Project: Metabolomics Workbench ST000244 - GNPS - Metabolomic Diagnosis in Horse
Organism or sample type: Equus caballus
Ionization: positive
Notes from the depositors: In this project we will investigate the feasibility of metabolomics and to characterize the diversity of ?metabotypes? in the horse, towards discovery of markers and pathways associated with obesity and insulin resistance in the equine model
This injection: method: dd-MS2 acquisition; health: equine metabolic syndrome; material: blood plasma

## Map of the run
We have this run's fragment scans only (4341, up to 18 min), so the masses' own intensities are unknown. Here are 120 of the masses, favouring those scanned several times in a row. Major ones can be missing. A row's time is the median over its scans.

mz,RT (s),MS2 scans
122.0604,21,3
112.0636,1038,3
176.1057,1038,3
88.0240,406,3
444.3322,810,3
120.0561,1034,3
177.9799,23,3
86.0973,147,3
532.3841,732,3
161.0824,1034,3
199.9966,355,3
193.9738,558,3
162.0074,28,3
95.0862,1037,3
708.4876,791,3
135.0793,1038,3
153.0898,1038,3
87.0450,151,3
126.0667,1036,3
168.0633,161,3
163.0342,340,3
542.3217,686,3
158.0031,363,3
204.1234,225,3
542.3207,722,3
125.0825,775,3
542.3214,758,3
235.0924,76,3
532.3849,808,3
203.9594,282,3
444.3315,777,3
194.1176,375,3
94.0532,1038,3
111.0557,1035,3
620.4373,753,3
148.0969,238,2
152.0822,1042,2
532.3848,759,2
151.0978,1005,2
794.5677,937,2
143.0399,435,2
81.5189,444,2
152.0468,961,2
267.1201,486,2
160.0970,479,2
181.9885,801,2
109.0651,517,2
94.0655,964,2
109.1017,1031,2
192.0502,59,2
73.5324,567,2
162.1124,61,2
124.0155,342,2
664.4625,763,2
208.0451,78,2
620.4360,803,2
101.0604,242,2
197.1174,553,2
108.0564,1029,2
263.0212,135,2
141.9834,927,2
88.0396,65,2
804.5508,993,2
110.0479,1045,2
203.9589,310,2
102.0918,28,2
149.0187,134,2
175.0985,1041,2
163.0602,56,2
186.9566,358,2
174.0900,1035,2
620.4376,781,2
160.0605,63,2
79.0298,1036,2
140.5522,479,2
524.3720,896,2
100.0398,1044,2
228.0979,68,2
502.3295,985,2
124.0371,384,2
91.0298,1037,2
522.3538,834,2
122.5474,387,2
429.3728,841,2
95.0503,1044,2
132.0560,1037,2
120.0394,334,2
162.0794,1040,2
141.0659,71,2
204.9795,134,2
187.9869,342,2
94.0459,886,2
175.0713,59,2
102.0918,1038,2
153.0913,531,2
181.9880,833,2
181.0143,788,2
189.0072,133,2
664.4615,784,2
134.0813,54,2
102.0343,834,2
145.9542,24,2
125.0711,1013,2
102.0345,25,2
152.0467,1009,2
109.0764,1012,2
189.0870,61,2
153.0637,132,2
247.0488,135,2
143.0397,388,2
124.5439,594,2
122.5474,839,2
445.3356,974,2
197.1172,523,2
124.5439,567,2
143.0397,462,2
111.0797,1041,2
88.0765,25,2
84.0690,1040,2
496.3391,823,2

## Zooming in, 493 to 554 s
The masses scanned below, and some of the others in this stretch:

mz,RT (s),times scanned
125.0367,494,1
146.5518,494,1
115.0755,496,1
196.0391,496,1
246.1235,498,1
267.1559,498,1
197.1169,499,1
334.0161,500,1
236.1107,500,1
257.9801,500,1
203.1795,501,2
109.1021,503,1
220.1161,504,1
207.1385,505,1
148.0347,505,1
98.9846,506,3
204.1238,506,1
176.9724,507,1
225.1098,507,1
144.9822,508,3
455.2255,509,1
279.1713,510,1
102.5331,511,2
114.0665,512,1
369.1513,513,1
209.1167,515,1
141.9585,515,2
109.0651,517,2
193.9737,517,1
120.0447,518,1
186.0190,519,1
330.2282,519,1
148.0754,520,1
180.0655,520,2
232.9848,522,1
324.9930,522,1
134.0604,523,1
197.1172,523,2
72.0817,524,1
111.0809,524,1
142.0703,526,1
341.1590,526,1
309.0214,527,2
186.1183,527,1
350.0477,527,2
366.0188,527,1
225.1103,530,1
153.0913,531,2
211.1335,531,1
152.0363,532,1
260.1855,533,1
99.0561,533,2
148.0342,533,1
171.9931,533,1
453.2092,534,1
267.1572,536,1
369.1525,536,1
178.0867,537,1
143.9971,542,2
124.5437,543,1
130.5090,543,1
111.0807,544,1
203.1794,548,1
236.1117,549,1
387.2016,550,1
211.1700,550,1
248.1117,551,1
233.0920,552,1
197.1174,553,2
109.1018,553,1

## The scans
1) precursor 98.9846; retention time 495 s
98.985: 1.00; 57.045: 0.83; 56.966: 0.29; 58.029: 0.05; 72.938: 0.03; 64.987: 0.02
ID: Unassigned.

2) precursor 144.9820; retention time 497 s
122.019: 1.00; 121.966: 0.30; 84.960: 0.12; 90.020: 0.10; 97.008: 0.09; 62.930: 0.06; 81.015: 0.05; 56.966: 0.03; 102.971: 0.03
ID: Reads as inorganic or metal-containing ion.

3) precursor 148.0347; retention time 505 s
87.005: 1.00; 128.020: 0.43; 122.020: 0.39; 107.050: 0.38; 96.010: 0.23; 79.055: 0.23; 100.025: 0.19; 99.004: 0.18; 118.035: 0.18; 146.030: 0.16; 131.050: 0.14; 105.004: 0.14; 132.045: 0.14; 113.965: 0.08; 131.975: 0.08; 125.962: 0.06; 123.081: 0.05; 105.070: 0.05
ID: Unknown.

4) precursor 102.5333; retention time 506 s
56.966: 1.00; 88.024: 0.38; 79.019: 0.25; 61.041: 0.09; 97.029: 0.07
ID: No annotation.

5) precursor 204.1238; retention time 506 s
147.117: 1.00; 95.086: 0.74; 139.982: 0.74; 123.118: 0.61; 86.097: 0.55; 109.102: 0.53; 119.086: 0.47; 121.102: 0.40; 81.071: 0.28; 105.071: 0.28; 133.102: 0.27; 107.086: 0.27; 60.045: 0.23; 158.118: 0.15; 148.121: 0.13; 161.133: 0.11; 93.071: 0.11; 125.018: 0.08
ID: Ion formula probably C9H18NO4+. This spectrum alone may not be enough to confirm it.

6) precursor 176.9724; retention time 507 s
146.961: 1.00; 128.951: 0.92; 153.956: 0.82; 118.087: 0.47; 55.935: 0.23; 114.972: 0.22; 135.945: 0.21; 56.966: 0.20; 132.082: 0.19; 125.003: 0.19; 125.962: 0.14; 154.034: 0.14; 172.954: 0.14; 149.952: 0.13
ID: Reads as inorganic or metal-containing ion.

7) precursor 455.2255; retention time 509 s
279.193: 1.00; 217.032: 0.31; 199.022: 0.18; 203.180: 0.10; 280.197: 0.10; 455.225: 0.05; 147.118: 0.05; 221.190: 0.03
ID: Likely formula C21H36O9 ([M+Na]+, ion C21H36NaO9+).
Annotated peaks:
- 455.225 = precursor
- 279.193 = C15H28NaO3+
- 217.032 = C6H10NaO7+
- 203.180 = C15H23+
- 199.022 = C6H8NaO6+
- 147.118 = C11H15+

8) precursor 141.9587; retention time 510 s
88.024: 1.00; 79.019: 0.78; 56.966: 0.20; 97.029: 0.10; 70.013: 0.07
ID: Unassigned.

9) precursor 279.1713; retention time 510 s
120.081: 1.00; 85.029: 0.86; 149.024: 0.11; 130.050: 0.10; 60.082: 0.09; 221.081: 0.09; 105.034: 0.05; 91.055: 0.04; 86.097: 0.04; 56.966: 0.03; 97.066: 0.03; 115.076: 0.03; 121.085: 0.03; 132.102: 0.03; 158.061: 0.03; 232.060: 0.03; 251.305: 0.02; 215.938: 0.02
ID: Ion formula probably C15H23N2O3+. Class: Carboxylic acids and derivatives.
Annotated peaks:
- 149.024 = C8H5O3+
- 130.050 = C5H8NO3+
- 120.081 = C8H10N+
- 105.034 = C7H5O+
- 85.029 = C4H5O2+
- 60.082 = C3H10N+

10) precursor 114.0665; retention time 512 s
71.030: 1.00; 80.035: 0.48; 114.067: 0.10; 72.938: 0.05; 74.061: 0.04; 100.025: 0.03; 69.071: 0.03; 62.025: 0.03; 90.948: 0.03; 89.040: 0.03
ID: Ion formula probably C4H8N3O+. Much of the strong signal is not assigned to this ion.

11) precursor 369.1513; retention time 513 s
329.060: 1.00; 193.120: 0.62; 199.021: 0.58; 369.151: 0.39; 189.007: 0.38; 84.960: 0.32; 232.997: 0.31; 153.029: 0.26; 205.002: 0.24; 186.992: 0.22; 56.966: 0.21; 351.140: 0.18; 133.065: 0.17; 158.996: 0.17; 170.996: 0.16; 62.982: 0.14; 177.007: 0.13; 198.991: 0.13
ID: Ion formula probably C16H26NaO8+. Much of the strong signal is not assigned to this ion.

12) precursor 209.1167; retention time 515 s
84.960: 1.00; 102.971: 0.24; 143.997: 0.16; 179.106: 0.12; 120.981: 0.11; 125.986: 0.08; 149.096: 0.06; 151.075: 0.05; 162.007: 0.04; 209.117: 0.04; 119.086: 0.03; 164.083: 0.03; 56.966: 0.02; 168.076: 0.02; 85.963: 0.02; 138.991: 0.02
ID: Ion formula probably C12H17O3+. This spectrum alone may not be enough to confirm it. Much of the strong signal is not assigned to this ion.

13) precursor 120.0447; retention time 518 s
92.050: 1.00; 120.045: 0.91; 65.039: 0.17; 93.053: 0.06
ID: [M+H-H2O]+ of C7H7NO2: 2-Aminobenzoic acid, Nc1ccccc1C(=O)O.
Annotated peaks:
- 120.045 = precursor
- 92.050 = C6H6N+ (CO lost)
- 65.039 = C5H5+ (C2HNO lost)
Candidates for C7H7NO2 [M+H-H2O]+, with the chance of each:
- 0.94 2-Aminobenzoic acid, Nc1ccccc1C(=O)O
- 0.06 none of these

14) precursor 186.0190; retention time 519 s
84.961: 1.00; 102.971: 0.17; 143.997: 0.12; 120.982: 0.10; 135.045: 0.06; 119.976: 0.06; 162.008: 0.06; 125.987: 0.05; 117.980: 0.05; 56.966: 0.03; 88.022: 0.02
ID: Probably not a sample metabolite as such: calcium adduct ion, CaC4H8N3O3+.

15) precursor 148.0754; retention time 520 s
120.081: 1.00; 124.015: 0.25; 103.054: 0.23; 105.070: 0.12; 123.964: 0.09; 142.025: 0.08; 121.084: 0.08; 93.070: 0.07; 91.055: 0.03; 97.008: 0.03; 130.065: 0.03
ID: Ion formula C9H10NO+; adduct and structure open.
Annotated peaks:
- 120.081 = C8H10N+ (CO lost)
- 105.070 = C8H9+ (HNCO lost)
- 103.054 = C8H7+ (CH3NO lost)
- 93.070 = C7H9+ (C2HNO lost)
Candidates for C9H11NO2 [M+H-H2O]+, with the chance of each:
- 0.18 Phenylalanine, NC(Cc1ccccc1)C(=O)O
- 0.82 none of these

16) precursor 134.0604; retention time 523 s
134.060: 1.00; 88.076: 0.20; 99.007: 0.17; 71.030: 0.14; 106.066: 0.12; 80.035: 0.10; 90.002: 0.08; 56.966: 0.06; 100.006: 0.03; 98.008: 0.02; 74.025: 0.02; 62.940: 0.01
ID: Ion formula C8H8NO+; adduct and structure open. Possibly formed in the source.

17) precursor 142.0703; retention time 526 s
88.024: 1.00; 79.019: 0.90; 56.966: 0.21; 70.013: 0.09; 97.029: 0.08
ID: Unknown.

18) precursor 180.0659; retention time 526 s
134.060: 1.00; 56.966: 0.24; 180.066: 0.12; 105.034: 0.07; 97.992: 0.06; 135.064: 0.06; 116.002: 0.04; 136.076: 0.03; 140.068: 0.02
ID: Likely formula C9H9NO3 ([M+H]+, ion C9H10NO3+).
Annotated peaks:
- 180.066 = precursor
- 134.060 = C8H8NO+ (CH2O2 lost)
- 105.034 = C7H5O+ (C2H5NO2 lost)

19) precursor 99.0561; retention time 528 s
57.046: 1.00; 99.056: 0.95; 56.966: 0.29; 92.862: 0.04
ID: Likely formula C4H6N2O ([M+H]+, ion C4H7N2O+).
Annotated peaks:
- 99.056 = precursor
- 57.046 = C2H5N2+ (C2H2O lost)
Candidates for C4H6N2O [M+H]+, with the chance of each:
- 0.12 3,5-dimethyl-1,2,4-oxadiazole, Cc1noc(C)n1
- 0.88 none of these

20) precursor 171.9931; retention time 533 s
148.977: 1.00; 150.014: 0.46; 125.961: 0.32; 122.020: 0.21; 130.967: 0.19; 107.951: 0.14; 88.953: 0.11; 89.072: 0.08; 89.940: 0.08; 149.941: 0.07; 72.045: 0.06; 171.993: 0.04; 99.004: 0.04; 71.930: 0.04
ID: Reads as inorganic or metal-containing ion.

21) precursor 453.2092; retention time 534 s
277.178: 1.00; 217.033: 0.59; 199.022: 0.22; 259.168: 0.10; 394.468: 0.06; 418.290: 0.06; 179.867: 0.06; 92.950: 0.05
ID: Ion formula probably C21H34NaO9+.
Annotated peaks:
- 277.178 = C15H26NaO3+
- 259.168 = C15H24NaO2+
- 217.033 = C6H10NaO7+
- 199.022 = C6H8NaO6+

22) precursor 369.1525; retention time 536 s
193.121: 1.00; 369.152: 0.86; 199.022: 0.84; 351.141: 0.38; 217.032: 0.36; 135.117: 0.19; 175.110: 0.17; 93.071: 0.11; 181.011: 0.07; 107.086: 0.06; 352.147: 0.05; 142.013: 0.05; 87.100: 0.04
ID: Likely formula C16H26O8 ([M+Na]+, ion C16H26NaO8+).
Annotated peaks:
- 369.152 = precursor
- 351.141 = C16H24NaO7+ (H2O lost)
- 217.032 = C6H10NaO7+
- 199.022 = C6H8NaO6+
- 193.121 = C10H18NaO2+
- 181.011 = C6H6NaO5+
- 175.110 = C10H16NaO+
- 135.117 = C10H15+
- 107.086 = C8H11+
- 93.071 = C7H9+

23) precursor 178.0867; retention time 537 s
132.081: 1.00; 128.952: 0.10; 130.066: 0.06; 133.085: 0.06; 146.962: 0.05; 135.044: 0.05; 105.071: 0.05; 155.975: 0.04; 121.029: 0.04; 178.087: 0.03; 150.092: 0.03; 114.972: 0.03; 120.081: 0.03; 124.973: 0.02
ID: Likely formula C10H11NO2 ([M+H]+, ion C10H12NO2+).
Annotated peaks:
- 178.087 = precursor
- 135.044 = C8H7O2+ (C2H5N lost)
- 132.081 = C9H10N+ (CH2O2 lost)
- 130.066 = C9H8N+ (CH4O2 lost)
- 105.071 = C8H9+ (C2H3NO2 lost)
Candidates for C10H11NO2 [M+H]+, with the chance of each:
- 0.44 1,2,3,4-tetrahydroquinoline-2-carboxylic acid, O=C(O)C1CCc2ccccc2N1
- 0.04 1,2,3,4-tetrahydroquinolin-2-yl formate, O=COC1CCc2ccccc2N1
- 0.52 none of these

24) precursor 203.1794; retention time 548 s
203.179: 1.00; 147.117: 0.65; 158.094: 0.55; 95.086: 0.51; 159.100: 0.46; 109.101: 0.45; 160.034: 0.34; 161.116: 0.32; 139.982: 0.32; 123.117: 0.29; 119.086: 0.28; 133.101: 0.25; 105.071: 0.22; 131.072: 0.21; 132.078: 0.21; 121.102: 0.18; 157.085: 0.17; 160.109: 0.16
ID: Ion formula C15H23+; adduct and structure open.
Annotated peaks:
- 203.179 = precursor
- 147.117 = C11H15+ (C4H8 lost)
- 133.101 = C10H13+ (C5H10 lost)
- 123.117 = C9H15+ (C6H8 lost)
- 121.102 = C9H13+ (C6H10 lost)
- 119.086 = C9H11+ (C6H12 lost)
- 109.101 = C8H13+ (C7H10 lost)
- 105.071 = C8H9+ (C7H14 lost)
- 95.086 = C7H11+

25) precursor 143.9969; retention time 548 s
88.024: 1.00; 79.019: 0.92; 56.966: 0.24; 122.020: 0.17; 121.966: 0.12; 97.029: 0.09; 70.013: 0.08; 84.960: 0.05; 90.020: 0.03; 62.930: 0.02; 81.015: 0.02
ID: By mass alone: 97.029 C5H5O2+, 79.019 C5H3O+.

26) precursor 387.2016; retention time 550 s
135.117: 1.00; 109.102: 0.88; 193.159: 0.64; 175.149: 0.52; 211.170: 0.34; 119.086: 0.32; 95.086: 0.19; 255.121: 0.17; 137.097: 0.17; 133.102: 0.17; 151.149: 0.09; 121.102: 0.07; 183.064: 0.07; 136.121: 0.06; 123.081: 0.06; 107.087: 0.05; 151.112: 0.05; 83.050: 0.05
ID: Likely formula C19H30O8 ([M+H]+, ion C19H31O8+).
Annotated peaks:
- 211.170 = C13H23O2+
- 193.159 = C13H21O+
- 175.149 = C13H19+
- 151.149 = C11H19+
- 151.112 = C10H15O+
- 137.097 = C9H13O+
- 135.117 = C10H15+
- 133.102 = C10H13+
- 123.081 = C8H11O+
- 121.102 = C9H13+
- 119.086 = C9H11+
- 109.102 = C8H13+
- 107.087 = C8H11+
- 95.086 = C7H11+
- 83.050 = C5H7O+

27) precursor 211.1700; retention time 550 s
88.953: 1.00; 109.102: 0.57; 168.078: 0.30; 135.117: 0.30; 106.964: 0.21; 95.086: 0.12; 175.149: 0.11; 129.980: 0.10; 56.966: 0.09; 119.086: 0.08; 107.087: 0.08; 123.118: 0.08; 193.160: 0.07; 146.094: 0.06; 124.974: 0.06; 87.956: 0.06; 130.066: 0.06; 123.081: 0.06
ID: Ion formula probably C13H23O2+. Much of the strong signal is not assigned to this ion.

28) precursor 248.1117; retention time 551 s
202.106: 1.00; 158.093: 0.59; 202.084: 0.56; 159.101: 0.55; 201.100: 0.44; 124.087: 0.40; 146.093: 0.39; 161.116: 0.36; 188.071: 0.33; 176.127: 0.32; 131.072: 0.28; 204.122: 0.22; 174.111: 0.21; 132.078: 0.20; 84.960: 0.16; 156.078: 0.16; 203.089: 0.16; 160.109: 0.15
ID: Precursor loses CO2 to 204.122, C2H2O3 to 174.111. By mass alone: 124.087 C6H10N3+.

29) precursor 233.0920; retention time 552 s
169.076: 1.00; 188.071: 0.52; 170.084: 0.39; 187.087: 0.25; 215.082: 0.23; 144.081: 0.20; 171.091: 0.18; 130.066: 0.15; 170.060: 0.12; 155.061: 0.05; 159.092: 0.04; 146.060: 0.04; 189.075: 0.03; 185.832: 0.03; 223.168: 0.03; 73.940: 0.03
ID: Likely formula C12H12N2O3 ([M+H]+, ion C12H13N2O3+).
Annotated peaks:
- 215.082 = C12H11N2O2+ (H2O lost)
- 188.071 = C11H10NO2+ (CH3NO lost)
- 187.087 = C11H11N2O+ (CH2O2 lost)
- 171.091 = C11H11N2+ (CH2O3 lost)
- 170.084 = C11H10N2+•
- 170.060 = C11H8NO+ (CH5NO2 lost)
- 169.076 = C11H9N2+ (CH2O2 + H2O lost)
- 159.092 = C10H11N2+ (C2H2O3 lost)
- 155.061 = C10H7N2+ (C2H6O3 lost)
- 144.081 = C10H10N+ (C2H3NO3 lost)
- 130.066 = C9H8N+
Candidates for C12H12N2O3 [M+H]+, with the chance of each:
- 0.26 O=C(O)C1NCC(O)c2c1[nH]c1ccccc21
- 0.16 1'-hydroxyspiro[indole-3,4'-pyrrolidine]-2'-carboxylic acid, O=C(O)C1CC2(C=Nc3ccccc32)CN1O
- 0.12 O=CNC(Cc1c[nH]c2ccccc12)C(=O)O
- 0.46 none of these

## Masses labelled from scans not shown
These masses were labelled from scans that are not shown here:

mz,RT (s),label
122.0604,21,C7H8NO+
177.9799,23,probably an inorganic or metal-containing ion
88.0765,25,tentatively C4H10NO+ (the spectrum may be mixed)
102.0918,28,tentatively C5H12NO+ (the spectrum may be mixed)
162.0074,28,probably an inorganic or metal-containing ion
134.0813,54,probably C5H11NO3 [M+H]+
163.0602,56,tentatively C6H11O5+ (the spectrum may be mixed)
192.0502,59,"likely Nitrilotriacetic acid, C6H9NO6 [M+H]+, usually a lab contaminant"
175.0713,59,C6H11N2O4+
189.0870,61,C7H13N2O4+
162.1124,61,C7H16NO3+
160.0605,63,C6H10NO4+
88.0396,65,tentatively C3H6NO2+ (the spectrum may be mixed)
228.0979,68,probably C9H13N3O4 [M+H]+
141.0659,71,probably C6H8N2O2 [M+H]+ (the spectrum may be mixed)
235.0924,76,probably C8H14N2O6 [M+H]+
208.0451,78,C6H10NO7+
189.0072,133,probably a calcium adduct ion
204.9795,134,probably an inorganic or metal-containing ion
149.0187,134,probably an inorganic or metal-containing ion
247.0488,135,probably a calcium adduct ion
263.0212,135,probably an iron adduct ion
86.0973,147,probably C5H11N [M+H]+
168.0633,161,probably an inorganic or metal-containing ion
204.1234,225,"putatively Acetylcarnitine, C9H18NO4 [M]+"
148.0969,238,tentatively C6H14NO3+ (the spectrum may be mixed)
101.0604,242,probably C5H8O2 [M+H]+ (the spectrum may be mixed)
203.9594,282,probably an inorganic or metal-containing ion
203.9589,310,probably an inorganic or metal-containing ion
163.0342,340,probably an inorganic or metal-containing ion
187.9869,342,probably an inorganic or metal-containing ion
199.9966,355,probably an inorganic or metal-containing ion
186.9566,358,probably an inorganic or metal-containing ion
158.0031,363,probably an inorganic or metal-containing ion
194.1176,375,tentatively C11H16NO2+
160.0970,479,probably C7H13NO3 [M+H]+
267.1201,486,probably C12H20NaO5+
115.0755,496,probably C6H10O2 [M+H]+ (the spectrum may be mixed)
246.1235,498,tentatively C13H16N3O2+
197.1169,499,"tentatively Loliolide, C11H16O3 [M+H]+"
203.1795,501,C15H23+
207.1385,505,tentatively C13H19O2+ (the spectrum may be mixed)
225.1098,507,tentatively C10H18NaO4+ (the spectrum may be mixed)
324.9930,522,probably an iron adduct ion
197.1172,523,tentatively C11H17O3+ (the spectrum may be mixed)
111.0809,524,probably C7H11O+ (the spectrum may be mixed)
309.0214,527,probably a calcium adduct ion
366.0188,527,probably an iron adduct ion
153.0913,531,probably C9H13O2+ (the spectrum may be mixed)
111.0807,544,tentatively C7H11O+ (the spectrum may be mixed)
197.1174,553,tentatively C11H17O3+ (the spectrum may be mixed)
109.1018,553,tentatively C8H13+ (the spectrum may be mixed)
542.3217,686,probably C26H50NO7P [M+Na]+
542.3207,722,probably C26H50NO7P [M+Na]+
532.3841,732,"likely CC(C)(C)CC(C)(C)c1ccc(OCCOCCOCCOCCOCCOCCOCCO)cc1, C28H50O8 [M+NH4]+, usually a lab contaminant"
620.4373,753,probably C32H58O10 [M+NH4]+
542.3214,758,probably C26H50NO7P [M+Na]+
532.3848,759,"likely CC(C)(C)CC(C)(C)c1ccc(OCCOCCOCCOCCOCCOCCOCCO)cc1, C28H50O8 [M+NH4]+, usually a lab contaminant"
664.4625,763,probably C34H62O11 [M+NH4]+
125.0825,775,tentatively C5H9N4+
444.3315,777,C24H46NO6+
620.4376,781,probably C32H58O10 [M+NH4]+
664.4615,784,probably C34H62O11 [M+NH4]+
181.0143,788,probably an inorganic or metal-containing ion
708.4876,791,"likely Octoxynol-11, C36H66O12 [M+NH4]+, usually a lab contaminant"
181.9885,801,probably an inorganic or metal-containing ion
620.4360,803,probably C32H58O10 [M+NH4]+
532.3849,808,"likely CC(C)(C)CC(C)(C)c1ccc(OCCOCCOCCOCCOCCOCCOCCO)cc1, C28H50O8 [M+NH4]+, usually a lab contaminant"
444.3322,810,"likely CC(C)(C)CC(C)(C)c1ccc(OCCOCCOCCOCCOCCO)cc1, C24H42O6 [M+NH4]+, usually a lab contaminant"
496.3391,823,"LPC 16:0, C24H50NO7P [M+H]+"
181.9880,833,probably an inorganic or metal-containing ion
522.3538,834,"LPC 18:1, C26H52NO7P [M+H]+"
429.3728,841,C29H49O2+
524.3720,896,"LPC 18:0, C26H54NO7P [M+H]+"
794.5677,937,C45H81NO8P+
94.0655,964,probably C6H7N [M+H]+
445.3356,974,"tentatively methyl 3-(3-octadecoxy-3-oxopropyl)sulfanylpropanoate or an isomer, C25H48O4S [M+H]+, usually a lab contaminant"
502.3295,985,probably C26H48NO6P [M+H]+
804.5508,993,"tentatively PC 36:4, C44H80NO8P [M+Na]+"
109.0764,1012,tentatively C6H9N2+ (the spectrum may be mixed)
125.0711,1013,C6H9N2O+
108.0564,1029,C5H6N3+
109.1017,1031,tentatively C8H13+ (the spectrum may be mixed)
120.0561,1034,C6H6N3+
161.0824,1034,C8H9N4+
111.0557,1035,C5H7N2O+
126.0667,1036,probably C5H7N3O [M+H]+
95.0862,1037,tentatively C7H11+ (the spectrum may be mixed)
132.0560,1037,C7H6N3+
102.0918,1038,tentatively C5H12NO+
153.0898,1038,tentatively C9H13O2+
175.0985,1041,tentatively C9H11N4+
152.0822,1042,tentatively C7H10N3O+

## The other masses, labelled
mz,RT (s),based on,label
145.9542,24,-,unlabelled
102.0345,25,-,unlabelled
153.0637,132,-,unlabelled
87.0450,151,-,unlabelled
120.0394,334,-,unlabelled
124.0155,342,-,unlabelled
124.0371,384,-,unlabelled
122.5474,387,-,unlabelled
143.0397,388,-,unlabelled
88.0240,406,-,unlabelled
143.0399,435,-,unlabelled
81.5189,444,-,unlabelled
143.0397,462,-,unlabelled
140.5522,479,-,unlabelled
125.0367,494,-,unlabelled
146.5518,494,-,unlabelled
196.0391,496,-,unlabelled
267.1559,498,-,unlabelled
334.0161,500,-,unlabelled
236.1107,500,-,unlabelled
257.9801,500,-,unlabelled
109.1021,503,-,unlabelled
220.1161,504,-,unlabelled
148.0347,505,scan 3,unlabelled
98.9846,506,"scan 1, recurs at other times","unlabelled (perhaps background, or a peak's tail)"
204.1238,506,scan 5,tentatively C9H18NO4+
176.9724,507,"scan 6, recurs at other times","probably an inorganic or metal-containing ion (perhaps background, or a peak's tail)"
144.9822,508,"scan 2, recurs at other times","probably an inorganic or metal-containing ion (perhaps background, or a peak's tail)"
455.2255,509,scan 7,probably C21H36O9 [M+Na]+
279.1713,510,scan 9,tentatively C15H23N2O3+
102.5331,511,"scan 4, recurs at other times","unlabelled (perhaps background, or a peak's tail)"
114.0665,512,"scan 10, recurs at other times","tentatively C4H8N3O+ (the spectrum may be mixed) (perhaps background, or a peak's tail)"
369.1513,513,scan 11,tentatively C16H26NaO8+ (the spectrum may be mixed)
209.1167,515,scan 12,tentatively C12H17O3+ (the spectrum may be mixed)
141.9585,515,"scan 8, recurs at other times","unlabelled (perhaps background, or a peak's tail)"
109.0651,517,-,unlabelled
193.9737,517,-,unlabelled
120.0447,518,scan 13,"2-Aminobenzoic acid, C7H7NO2 [M+H-H2O]+"
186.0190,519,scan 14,probably a calcium adduct ion
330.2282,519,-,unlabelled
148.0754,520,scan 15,C9H10NO+
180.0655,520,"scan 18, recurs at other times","probably C9H9NO3 [M+H]+ (perhaps background, or a peak's tail)"
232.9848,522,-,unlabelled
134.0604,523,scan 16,probably C8H8NO+
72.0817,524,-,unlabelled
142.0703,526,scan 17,unlabelled
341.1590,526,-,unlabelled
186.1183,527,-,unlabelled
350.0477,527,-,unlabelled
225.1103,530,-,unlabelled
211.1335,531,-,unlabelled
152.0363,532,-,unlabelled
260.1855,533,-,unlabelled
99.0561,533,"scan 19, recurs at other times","probably C4H6N2O [M+H]+ (perhaps background, or a peak's tail)"
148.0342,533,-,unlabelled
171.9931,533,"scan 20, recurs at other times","probably an inorganic or metal-containing ion (perhaps background, or a peak's tail)"
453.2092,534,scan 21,tentatively C21H34NaO9+
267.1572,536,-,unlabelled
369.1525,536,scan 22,probably C16H26O8 [M+Na]+
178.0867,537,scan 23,probably C10H11NO2 [M+H]+
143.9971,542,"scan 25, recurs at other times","unlabelled (perhaps background, or a peak's tail)"
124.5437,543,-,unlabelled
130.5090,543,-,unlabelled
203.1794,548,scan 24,C15H23+
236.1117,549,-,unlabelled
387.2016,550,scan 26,probably C19H30O8 [M+H]+
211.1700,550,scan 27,tentatively C13H23O2+ (the spectrum may be mixed)
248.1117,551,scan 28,unlabelled
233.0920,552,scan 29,probably C12H12N2O3 [M+H]+
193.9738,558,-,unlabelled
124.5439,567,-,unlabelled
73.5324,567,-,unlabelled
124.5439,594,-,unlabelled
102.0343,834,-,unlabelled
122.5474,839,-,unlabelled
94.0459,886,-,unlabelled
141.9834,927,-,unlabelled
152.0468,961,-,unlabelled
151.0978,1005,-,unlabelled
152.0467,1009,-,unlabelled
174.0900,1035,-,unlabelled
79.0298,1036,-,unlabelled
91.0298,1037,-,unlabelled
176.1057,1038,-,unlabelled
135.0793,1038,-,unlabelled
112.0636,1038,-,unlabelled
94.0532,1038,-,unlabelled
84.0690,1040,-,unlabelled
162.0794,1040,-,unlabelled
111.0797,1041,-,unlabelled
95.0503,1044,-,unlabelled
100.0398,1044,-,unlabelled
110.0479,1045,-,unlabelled